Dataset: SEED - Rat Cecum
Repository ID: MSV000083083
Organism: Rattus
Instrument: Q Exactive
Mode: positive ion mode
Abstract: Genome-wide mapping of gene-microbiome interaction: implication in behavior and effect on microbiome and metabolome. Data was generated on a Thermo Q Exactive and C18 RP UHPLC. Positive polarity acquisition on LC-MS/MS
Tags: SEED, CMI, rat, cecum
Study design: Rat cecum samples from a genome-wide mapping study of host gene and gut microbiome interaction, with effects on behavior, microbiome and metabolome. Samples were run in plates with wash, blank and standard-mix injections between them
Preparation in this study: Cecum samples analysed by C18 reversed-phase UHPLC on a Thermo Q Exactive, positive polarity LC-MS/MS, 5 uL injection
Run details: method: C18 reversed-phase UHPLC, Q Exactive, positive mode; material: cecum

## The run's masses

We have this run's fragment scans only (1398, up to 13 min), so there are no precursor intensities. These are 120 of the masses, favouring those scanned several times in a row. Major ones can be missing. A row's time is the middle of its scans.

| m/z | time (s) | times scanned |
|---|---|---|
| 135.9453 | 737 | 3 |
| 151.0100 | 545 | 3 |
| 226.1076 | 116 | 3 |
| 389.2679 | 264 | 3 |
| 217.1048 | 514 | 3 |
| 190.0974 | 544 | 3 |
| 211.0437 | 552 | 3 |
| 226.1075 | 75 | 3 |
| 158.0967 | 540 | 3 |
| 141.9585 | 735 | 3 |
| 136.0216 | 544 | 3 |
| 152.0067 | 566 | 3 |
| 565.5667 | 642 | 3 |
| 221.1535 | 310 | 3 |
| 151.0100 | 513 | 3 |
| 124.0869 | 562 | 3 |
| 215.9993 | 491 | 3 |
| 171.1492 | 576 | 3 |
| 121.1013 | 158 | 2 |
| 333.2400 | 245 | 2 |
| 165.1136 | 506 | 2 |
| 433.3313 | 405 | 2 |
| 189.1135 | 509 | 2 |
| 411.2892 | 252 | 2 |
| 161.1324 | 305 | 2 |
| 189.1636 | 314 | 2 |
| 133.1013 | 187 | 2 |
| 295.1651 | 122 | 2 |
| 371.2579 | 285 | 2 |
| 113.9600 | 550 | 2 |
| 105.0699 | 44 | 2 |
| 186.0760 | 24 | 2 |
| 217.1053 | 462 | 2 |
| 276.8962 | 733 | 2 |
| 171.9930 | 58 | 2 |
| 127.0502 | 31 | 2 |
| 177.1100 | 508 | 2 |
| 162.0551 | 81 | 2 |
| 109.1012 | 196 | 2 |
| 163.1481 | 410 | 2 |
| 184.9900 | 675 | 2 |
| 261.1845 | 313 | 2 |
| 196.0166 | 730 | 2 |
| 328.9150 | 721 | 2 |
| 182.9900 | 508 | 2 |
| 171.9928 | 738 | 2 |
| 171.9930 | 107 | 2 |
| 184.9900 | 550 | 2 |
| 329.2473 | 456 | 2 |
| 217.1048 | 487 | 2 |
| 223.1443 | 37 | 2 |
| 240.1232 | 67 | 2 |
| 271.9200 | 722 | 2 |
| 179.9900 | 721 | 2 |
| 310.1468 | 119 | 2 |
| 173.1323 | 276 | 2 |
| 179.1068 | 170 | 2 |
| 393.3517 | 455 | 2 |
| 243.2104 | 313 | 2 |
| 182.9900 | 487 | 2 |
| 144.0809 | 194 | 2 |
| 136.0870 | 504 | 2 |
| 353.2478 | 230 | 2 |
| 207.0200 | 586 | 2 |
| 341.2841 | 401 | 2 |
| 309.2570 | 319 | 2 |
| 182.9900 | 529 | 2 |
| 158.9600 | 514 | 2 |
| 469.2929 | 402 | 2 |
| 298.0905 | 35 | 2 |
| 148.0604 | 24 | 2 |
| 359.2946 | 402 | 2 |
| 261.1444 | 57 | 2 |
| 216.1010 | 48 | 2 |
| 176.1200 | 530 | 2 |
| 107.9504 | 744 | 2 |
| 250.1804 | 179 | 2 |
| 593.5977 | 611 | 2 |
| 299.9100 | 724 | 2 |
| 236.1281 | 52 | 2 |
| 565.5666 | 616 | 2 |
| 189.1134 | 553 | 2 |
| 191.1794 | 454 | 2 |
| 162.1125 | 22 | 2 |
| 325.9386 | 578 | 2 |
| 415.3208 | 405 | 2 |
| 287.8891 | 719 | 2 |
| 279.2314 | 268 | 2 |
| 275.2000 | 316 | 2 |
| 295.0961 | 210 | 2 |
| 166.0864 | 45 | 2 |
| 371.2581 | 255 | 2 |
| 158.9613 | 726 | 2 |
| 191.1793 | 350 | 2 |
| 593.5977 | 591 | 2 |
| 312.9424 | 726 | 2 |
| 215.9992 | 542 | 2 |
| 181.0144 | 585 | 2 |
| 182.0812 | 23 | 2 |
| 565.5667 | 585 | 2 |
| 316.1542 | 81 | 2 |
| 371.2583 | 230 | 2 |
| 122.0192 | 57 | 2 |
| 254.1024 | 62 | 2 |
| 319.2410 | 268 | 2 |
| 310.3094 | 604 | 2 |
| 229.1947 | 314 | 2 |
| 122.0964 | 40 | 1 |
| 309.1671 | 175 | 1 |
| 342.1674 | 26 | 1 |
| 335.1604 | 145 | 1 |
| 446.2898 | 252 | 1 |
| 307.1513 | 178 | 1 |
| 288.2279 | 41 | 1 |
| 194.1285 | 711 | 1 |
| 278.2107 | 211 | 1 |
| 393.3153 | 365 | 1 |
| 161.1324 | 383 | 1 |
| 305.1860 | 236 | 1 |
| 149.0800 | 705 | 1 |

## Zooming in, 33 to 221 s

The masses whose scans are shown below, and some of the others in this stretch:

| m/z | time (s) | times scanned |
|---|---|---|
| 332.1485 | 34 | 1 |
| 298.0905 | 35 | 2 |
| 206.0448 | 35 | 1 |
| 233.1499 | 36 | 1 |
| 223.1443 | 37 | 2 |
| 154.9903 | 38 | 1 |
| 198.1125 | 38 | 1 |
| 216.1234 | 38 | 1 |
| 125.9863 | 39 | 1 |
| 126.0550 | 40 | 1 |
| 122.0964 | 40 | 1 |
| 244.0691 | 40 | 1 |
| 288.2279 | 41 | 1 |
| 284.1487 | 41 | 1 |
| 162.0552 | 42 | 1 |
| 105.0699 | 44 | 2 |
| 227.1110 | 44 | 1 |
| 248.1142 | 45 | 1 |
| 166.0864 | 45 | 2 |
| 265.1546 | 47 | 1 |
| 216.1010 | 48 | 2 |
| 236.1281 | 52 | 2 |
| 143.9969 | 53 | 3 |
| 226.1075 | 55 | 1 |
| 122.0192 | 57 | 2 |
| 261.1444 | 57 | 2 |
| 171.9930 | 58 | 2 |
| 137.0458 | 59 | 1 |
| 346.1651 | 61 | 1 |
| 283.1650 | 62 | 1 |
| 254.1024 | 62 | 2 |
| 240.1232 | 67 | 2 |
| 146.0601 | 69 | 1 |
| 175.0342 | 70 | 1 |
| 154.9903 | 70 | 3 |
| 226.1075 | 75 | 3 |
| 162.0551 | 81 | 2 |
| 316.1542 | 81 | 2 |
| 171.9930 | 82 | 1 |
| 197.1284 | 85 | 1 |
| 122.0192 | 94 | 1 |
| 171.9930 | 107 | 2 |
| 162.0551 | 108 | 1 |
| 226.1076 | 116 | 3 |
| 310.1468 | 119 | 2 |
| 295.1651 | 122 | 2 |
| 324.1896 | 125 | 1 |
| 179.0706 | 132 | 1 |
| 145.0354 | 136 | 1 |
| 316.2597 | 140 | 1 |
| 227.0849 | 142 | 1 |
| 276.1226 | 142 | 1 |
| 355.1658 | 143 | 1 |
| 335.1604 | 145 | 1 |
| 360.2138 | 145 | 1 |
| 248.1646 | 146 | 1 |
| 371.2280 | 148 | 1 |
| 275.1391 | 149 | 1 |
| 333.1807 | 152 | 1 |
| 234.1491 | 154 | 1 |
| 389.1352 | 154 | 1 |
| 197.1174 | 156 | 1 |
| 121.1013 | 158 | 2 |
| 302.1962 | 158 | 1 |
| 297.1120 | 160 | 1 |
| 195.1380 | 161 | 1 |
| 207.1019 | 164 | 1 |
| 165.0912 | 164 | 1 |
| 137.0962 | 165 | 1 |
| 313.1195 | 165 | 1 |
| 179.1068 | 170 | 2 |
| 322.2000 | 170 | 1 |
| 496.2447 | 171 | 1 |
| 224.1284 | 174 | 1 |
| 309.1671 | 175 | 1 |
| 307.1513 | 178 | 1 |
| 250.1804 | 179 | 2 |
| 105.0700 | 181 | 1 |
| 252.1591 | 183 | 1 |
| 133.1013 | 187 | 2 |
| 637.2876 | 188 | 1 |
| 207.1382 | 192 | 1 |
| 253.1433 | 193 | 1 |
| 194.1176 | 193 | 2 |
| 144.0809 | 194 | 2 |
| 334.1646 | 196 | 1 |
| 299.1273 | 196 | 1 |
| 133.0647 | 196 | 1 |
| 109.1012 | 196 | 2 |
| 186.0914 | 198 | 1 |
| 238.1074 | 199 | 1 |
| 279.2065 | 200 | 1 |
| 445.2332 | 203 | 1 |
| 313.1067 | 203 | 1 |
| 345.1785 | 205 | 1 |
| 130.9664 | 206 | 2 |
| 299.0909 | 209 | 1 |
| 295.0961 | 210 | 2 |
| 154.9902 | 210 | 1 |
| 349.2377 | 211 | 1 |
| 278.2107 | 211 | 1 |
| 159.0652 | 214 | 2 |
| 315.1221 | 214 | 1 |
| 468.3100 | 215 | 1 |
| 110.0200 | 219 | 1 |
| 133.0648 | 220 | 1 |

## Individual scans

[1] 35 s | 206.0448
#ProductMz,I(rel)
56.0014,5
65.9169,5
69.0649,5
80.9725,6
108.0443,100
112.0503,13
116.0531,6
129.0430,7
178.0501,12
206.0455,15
Composition C10H8NO4+; not identified further. A better scan would help confirm this.
Assigned peaks:
  108.0443 C6H6NO+ loss of C4H2O3
  178.0501 C9H8NO3+ loss of CO
  206.0455 C10H8NO4+ (precursor)

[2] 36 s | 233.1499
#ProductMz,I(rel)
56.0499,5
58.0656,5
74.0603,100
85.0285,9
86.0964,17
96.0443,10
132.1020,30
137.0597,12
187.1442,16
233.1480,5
Ion C10H21N2O4+, likely [M+H]+ of C10H20N2O4; structure open. Likely class: Carboxylic acids and derivatives.
Assigned peaks:
  56.0499 C3H6N+
  58.0656 C3H8N+
  74.0603 C3H8NO+
  85.0285 C4H5O2+
  86.0964 C5H12N+
  96.0443 C5H6NO+
  132.1020 C6H14NO2+
  137.0597 C8H9O2+
  187.1442 C9H19N2O2+ loss of CH2O2
  233.1480 C10H21N2O4+ (precursor)

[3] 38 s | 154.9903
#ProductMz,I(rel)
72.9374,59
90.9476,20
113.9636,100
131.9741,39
Reads as inorganic or metal-containing ion.

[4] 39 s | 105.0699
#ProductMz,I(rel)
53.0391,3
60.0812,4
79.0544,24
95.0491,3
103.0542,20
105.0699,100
Composition C8H9+; not identified further. Possibly formed in the source.

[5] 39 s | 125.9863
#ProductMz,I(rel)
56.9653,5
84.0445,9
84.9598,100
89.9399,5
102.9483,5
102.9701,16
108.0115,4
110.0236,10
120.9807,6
Probably not a sample metabolite as such: calcium adduct ion, CaC3H4NO2+.

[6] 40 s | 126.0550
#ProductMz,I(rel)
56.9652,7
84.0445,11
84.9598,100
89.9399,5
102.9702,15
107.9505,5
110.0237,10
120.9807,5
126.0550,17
Composition C6H8NO2+; not identified further. A better scan would help confirm this. Much of the strong signal is not assigned to this ion.

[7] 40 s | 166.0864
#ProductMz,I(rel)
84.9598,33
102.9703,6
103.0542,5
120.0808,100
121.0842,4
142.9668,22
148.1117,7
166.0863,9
Likely Phenylalanine, NC(Cc1ccccc1)C(=O)O (C9H11NO2, [M+H]+). A better scan would help confirm this.
Assigned peaks:
  103.0542 C8H7+ loss of CH5NO2
  120.0808 C8H10N+ phenylalanine immonium
  166.0863 C9H12NO2+ (precursor)
Structure candidates for C9H11NO2 [M+H]+, most likely first:
  0.81 Phenylalanine, NC(Cc1ccccc1)C(=O)O
  0.19 not listed

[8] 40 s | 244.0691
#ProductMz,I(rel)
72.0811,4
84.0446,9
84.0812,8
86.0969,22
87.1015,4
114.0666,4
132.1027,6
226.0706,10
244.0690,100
Composition C10H11N3NaO3+; not identified further. Another ion of the same compound would help confirm this.

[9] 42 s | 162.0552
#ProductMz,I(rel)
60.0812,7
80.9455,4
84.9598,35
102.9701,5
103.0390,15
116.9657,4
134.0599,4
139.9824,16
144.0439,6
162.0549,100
Composition C9H8NO2+; not identified further.

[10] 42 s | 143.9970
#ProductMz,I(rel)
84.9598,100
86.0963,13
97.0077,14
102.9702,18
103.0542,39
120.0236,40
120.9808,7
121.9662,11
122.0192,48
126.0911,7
Reads as inorganic or metal-containing ion. A better scan would help confirm this.

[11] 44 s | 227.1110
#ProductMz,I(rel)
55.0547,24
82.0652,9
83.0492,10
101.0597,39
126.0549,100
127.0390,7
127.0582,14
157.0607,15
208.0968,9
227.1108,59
Ion C11H16NO4+, likely [M+H]+ of C11H15NO4; structure open. What was isolated is the M+1 isotope of that ion.

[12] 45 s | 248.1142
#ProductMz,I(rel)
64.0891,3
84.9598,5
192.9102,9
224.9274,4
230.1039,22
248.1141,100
Ion C11H14N5O2+, likely [M+H]+ of C11H13N5O2; structure open. A better scan would help confirm this.
Assigned peaks:
  230.1039 C11H12N5O+ loss of H2O
  248.1141 C11H14N5O2+ (precursor)

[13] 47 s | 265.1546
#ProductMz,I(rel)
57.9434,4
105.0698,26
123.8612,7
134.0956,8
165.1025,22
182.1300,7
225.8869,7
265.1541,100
Ion formula probably C14H21N2O3+.
Assigned peaks:
  105.0698 C8H9+
  134.0956 C9H12N+
  165.1025 C9H13N2O+
  265.1541 C14H21N2O3+ (precursor)

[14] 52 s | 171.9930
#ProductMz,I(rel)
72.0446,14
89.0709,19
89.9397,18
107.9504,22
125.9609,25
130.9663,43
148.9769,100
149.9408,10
Reads as inorganic or metal-containing ion.

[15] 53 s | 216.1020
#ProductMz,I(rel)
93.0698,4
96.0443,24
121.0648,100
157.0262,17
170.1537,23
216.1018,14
Ion C13H14NO2+, likely [M+H]+ of C13H13NO2; structure open.
Assigned peaks:
  93.0698 C7H9+
  96.0443 C5H6NO+
  121.0648 C8H9O+ loss of C5H5NO
  216.1018 C13H14NO2+ (precursor)

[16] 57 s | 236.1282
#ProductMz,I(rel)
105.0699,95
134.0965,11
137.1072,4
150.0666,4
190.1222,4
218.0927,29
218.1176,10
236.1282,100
Ion C13H18NO3+, likely [M+H]+ of C13H17NO3; structure open.
Assigned peaks:
  105.0699 C8H9+
  134.0965 C9H12N+
  190.1222 C12H16NO+ loss of CH2O2
  218.1176 C13H16NO2+ loss of H2O
  236.1282 C13H18NO3+ (precursor)

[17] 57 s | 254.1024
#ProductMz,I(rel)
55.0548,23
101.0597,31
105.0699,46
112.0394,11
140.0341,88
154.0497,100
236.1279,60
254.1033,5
Ion C12H16NO5+, likely [M+H]+ of C12H15NO5; structure open.
Assigned peaks:
  55.0548 C4H7+
  101.0597 C5H9O2+
  105.0699 C8H9+
  112.0394 C5H6NO2+
  140.0341 C6H6NO3+
  154.0497 C7H8NO3+
  254.1033 C12H16NO5+ (precursor)

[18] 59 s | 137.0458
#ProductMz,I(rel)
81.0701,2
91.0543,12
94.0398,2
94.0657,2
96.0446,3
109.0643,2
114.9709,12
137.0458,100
Ion C5H5N4O+, likely [M+H]+ of C5H4N4O; structure open.

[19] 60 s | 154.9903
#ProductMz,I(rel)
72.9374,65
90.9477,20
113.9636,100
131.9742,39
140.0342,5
Reads as inorganic or metal-containing ion.

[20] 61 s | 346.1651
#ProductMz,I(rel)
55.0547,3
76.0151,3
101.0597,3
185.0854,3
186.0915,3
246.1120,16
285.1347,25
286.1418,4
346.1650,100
Ion formula probably C19H24NO5+. A better scan would help confirm this.

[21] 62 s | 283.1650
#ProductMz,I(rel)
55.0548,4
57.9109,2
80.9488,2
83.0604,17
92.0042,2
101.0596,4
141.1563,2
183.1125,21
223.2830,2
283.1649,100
Ion formula probably C14H23N2O4+.
Assigned peaks:
  55.0548 C4H7+
  83.0604 C4H7N2+
  101.0596 C5H9O2+
  183.1125 C9H15N2O2+
  283.1649 C14H23N2O4+ (precursor)
Structure candidates for C14H23N2O4 [M]+, most likely first:
  0.16 Cc1n(CCCCC(=O)O)cc[n+]1CCCCC(=O)O (in silico)
  0.84 not listed

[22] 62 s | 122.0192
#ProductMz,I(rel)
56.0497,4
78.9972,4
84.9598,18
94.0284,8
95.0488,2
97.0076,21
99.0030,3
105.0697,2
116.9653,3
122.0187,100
Formula: undetermined. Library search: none.

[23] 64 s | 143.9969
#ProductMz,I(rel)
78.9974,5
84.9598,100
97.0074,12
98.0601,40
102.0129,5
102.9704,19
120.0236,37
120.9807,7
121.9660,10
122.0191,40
Reads as inorganic or metal-containing ion. A better scan would help confirm this.

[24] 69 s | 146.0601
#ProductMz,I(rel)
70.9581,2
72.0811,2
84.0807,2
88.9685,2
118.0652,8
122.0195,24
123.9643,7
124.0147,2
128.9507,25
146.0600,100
Composition C9H8NO+; not identified further.

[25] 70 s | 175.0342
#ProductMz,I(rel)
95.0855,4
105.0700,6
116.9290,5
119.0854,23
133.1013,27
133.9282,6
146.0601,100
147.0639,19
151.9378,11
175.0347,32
Formula: undetermined. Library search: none.

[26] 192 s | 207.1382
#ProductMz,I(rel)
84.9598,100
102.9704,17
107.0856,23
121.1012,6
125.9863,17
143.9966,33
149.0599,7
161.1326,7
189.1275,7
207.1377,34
Composition C13H19O2+; not identified further. A better scan would help confirm this. Much of the strong signal is not assigned to this ion.

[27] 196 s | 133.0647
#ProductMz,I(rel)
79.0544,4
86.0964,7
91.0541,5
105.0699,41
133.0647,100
Precursor loses CO to 105.0699, C2H2O to 91.0541. By mass alone: 105.0699 C8H9+, 91.0541 C7H7+, 86.0964 C5H12N+, 79.0544 C6H7+. Often a marker: 86.0964 (leucine or isoleucine immonium); isomers are possible. Formula: undetermined. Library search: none.

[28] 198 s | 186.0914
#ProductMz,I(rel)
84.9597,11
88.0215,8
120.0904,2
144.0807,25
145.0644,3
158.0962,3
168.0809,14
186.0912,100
Ion C12H12NO+, likely [M+H]+ of C12H11NO; structure open.
Assigned peaks:
  144.0807 C10H10N+ loss of C2H2O
  145.0644 C10H9O+ loss of C2H3N
  158.0962 C11H12N+ loss of CO
  168.0809 C12H10N+ loss of H2O
  186.0912 C12H12NO+ (precursor)
Structure candidates for C12H11NO [M+H]+, most likely first:
  0.06 N-acetyl-2-naphthylamine, CC(=O)Nc1ccc2ccccc2c1
  0.05 N-naphthalen-1-ylacetamide, CC(=O)Nc1cccc2ccccc12
  0.89 not listed

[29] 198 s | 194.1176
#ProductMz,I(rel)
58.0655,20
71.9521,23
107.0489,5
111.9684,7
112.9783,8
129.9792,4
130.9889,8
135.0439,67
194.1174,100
Ion C11H16NO2+, likely [M]+ of C11H16NO2; structure open.
Assigned peaks:
  58.0655 C3H8N+
  107.0489 C7H7O+ loss of C4H9NO
  135.0439 C8H7O2+ loss of C3H9N
  194.1174 C11H16NO2+ (precursor)
Structure candidates for C11H16NO2 [M]+, most likely first:
  0.48 (4-carboxyphenyl)methyl-trimethylazanium, C[N+](C)(C)Cc1ccc(C(=O)O)cc1
  0.03 (3-carboxyphenyl)methyl-trimethylazanium, C[N+](C)(C)Cc1cccc(C(=O)O)c1
  0.49 not listed

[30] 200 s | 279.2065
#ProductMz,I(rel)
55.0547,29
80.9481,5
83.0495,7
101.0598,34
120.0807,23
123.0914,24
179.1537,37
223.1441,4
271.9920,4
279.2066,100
Ion formula probably C16H27N2O2+.
Assigned peaks:
  55.0547 C4H7+
  83.0495 C5H7O+
  101.0598 C5H9O2+
  120.0807 C8H10N+
  123.0914 C7H11N2+
  179.1537 C11H19N2+
  223.1441 C12H19N2O2+ loss of C4H8
  279.2066 C16H27N2O2+ (precursor)

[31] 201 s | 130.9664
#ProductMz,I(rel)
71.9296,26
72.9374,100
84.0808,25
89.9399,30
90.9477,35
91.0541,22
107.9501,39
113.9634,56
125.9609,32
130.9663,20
Reads as inorganic or metal-containing ion.

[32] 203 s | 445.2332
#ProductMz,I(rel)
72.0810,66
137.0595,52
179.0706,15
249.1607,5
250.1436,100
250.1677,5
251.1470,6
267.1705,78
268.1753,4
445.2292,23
[M+H]+ of C24H32N2O6; best candidate, uncertain: JBIR-94, COc1cc(CCC(=O)NCCCCNC(=O)CCc2ccc(O)c(OC)c2)ccc1O. Likely class: Phenols.
Assigned peaks:
  72.0810 C4H10N+
  137.0595 C8H9O2+
  179.0706 C10H11O3+
  249.1607 C14H21N2O2+
  250.1436 C14H20NO3+
  267.1705 C14H23N2O3+
  445.2292 C24H33N2O6+ (precursor)
Structure candidates for C24H32N2O6 [M+H]+, most likely first:
  0.70 JBIR-94, COc1cc(CCC(=O)NCCCCNC(=O)CCc2ccc(O)c(OC)c2)ccc1O
  0.30 not listed

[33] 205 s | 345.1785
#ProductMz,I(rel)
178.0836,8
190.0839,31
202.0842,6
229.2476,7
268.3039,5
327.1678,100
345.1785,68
Ion formula probably C17H26N2NaO4+. Another ion of the same compound would help confirm this.
Assigned peaks:
  178.0836 C8H13NNaO2+
  190.0839 C9H13NNaO2+
  202.0842 C10H13NNaO2+
  327.1678 C17H24N2NaO3+ loss of H2O
  345.1785 C17H26N2NaO4+ (precursor)

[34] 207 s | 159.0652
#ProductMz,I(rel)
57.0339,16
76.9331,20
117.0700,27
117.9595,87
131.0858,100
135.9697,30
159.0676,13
Ion formula probably C7H11O4+. A better scan would help confirm this.

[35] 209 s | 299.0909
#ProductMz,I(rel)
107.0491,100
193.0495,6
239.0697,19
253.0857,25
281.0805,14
Ion C17H15O5+, likely [M+H]+ of C17H14O5; structure open.
Assigned peaks:
  107.0491 C7H7O+
  193.0495 C10H9O4+
  239.0697 C15H11O3+ loss of C2H4O2
  253.0857 C16H13O3+ loss of CH2O2
  281.0805 C17H13O4+ loss of H2O
Structure candidates for C17H14O5 [M+H]+, most likely first:
  0.49 O=C1C=C(c2ccc(O)cc2O)C(Cc2ccc(O)cc2)O1
  0.04 O=C(O)C=C1c2ccc(O)cc2OC1Cc1ccc(O)cc1
  0.03 O=C1OC(Cc2ccc(O)cc2)C(c2ccc(O)cc2)=C1O
  0.44 not listed

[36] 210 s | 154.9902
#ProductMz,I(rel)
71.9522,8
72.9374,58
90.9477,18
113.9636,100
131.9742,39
Reads as inorganic or metal-containing ion.

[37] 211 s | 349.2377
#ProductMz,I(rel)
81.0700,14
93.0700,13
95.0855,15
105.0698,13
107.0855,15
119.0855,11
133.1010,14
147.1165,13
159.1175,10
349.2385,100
[M+H]+ of C21H32O4; probably Alfadolone, CC12CC(=O)C3C(CCC4CC(O)CCC43C)C1CCC2C(=O)CO or a near isomer. Likely class: Steroids and steroid derivatives.
Assigned peaks:
  81.0700 C6H9+
  93.0700 C7H9+
  95.0855 C7H11+
  105.0698 C8H9+
  107.0855 C8H11+
  119.0855 C9H11+
  133.1010 C10H13+
  147.1165 C11H15+
  159.1175 C12H15+
  349.2385 C21H33O4+ (precursor)
Structure candidates for C21H32O4 [M+H]+, most likely first:
  0.33 Alfadolone, CC12CC(=O)C3C(CCC4CC(O)CCC43C)C1CCC2C(=O)CO
  0.07 CC1(O)CCC2C(CCC3C2C(=O)CC2(C)C(C(=O)CO)CCC32)C1
  0.07 CC12CC(=O)C3C(CCC4CC(O)CCC43C)C1CCC2CC(=O)O
  0.05 CC(=O)C1CCC2C3CCC4CC(O)C(O)CC4(C)C3C(=O)CC12C
  0.48 not listed

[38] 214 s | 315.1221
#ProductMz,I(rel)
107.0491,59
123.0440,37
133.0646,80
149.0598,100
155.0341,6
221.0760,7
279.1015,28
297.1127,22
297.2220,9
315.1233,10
Ion C18H19O5+, likely [M+H]+ of C18H18O5; structure open. Likely class: Furanoid lignans.
Assigned peaks:
  107.0491 C7H7O+
  123.0440 C7H7O2+
  133.0646 C9H9O+
  149.0598 C9H9O2+
  155.0341 C7H7O4+
  279.1015 C18H15O3+ loss of 2 H2O
  297.1127 C18H17O4+ loss of H2O
  315.1233 C18H19O5+ (precursor)
Structure candidates for C18H18O5 [M+H]+, most likely first:
  0.26 5-Hydroxyenterolactone, O=C1OCC(Cc2cccc(O)c2)C1Cc1cc(O)cc(O)c1
  0.10 4'-Hydroxyenterolactone, O=C1OCC(Cc2ccc(O)c(O)c2)C1Cc1cccc(O)c1
  0.08 4-Hydroxyenterolactone, O=C1OCC(Cc2cccc(O)c2)C1Cc1ccc(O)c(O)c1
  0.04 6'-Hydroxyenterolactone, O=C1OCC(Cc2cc(O)ccc2O)C1Cc1cccc(O)c1
  0.04 6-Hydroxyenterolactone, O=C1OCC(Cc2cccc(O)c2)C1Cc1cc(O)ccc1O
  0.48 not listed

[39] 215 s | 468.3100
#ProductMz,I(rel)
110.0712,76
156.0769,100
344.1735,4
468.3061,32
By mass alone: 156.0769 C6H10N3O2+, 110.0712 C5H8N3+. Often a marker: 110.0712 (histidine immonium); isomers are possible. Formula: undetermined. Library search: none.

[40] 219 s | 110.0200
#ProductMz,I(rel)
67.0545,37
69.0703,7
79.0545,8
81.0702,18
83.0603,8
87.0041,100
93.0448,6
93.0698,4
Reads as inorganic or metal-containing ion. A better scan would help confirm this.

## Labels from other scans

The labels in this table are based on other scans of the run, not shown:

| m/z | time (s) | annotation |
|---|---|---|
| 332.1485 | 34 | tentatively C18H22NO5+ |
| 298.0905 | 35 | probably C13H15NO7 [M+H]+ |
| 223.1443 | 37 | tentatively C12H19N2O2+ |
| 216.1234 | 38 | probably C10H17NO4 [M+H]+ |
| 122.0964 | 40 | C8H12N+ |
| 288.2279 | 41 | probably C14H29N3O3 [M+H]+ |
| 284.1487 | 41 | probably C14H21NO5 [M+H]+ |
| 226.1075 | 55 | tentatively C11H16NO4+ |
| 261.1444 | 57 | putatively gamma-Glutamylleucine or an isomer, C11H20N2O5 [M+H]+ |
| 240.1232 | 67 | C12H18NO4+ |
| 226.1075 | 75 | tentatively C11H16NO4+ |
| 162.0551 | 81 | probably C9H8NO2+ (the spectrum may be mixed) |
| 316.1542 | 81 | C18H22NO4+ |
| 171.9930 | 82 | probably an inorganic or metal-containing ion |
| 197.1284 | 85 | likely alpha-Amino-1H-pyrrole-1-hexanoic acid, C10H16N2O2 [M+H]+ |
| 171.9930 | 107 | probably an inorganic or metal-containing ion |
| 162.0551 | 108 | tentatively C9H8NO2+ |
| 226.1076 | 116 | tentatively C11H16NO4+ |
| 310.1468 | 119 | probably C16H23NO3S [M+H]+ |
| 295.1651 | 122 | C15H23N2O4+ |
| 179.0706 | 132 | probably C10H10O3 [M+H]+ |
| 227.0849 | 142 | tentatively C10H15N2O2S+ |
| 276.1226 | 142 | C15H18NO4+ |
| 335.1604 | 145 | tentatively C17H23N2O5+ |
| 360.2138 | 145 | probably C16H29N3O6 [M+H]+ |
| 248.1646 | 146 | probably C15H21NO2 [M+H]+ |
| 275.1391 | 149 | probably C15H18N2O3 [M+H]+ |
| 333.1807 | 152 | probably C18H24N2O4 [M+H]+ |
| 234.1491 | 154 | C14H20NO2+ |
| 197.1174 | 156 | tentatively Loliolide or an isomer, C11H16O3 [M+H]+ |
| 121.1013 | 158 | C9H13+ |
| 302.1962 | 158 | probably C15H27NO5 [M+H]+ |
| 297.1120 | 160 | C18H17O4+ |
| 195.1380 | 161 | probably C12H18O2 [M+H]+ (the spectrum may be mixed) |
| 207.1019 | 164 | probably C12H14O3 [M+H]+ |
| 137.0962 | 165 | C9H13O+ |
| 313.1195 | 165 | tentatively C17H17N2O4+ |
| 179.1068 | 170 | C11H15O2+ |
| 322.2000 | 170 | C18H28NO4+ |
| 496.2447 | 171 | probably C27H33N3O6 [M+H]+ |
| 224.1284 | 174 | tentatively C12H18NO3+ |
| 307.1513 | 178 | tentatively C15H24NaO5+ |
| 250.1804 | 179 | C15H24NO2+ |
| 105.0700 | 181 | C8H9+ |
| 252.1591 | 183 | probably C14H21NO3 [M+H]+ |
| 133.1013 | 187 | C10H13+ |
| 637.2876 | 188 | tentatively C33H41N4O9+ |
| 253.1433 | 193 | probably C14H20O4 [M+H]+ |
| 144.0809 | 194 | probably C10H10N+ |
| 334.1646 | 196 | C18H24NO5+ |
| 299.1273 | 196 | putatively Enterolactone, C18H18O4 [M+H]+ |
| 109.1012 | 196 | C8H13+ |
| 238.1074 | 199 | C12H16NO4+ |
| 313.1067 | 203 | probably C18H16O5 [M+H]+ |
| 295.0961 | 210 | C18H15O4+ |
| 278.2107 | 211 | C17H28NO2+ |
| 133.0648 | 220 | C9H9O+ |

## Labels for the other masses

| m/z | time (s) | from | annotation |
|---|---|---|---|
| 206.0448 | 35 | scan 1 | probably C10H8NO4+ |
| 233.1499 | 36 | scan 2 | probably C10H20N2O4 [M+H]+ |
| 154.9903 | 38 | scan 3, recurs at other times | probably an inorganic or metal-containing ion (perhaps background, or a peak's tail) |
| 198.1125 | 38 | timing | probably [M+H-H2O]+ of the molecule that gives 216.1234 (C10H17NO4) |
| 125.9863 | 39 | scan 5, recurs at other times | probably a calcium adduct ion (perhaps background, or a peak's tail) |
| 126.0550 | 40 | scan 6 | probably C6H8NO2+ (the spectrum may be mixed) |
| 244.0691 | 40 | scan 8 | probably C10H11N3NaO3+ |
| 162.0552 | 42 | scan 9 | probably C9H8NO2+ |
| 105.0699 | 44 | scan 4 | probably C8H9+ |
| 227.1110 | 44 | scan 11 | perhaps an isotope peak of C11H16NO4+ |
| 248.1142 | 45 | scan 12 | probably C11H13N5O2 [M+H]+ |
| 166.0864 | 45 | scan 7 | likely Phenylalanine, C9H11NO2 [M+H]+ |
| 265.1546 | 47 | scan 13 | tentatively C14H21N2O3+ |
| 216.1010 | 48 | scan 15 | probably C13H13NO2 [M+H]+ |
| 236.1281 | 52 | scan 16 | probably C13H17NO3 [M+H]+ |
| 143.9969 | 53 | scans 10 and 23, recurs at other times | probably an inorganic or metal-containing ion (perhaps background, or a peak's tail) |
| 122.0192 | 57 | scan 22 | no label |
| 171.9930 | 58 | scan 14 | probably an inorganic or metal-containing ion |
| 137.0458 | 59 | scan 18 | probably C5H4N4O [M+H]+ |
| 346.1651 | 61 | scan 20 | tentatively C19H24NO5+ |
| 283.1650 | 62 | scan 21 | tentatively C14H23N2O4+ |
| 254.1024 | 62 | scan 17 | probably C12H15NO5 [M+H]+ |
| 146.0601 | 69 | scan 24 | probably C9H8NO+ |
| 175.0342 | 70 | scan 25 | no label |
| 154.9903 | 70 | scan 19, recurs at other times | probably an inorganic or metal-containing ion (perhaps background, or a peak's tail) |
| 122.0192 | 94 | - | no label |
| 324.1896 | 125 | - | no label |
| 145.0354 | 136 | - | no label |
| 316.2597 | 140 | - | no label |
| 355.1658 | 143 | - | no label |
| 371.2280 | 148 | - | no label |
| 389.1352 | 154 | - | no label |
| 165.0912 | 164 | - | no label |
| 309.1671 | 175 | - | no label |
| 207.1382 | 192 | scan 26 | probably C13H19O2+ (the spectrum may be mixed) |
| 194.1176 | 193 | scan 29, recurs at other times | probably C11H16NO2 [M]+ (perhaps background, or a peak's tail) |
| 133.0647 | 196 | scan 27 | no label |
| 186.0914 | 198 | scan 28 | probably C12H11NO [M+H]+ |
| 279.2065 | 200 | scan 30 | tentatively C16H27N2O2+ |
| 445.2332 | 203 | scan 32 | tentatively JBIR-94, C24H32N2O6 [M+H]+ |
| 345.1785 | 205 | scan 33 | tentatively C17H26N2NaO4+ |
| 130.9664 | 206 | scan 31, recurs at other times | probably an inorganic or metal-containing ion (perhaps background, or a peak's tail) |
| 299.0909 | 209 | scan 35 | probably C17H14O5 [M+H]+ |
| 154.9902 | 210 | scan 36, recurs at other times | probably an inorganic or metal-containing ion (perhaps background, or a peak's tail) |
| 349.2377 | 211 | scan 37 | likely Alfadolone or an isomer, C21H32O4 [M+H]+ |
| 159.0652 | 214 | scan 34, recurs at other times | tentatively C7H11O4+ (perhaps background, or a peak's tail) |
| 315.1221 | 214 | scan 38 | probably C18H18O5 [M+H]+ |
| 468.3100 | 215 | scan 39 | no label |
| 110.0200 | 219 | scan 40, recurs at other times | probably an inorganic or metal-containing ion (perhaps background, or a peak's tail) |

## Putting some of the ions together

- At 38 s, 2 masses probably come from one molecule, C10H17NO4: 216.1234 [M+H]+ and 198.1125 [M+H-H2O]+.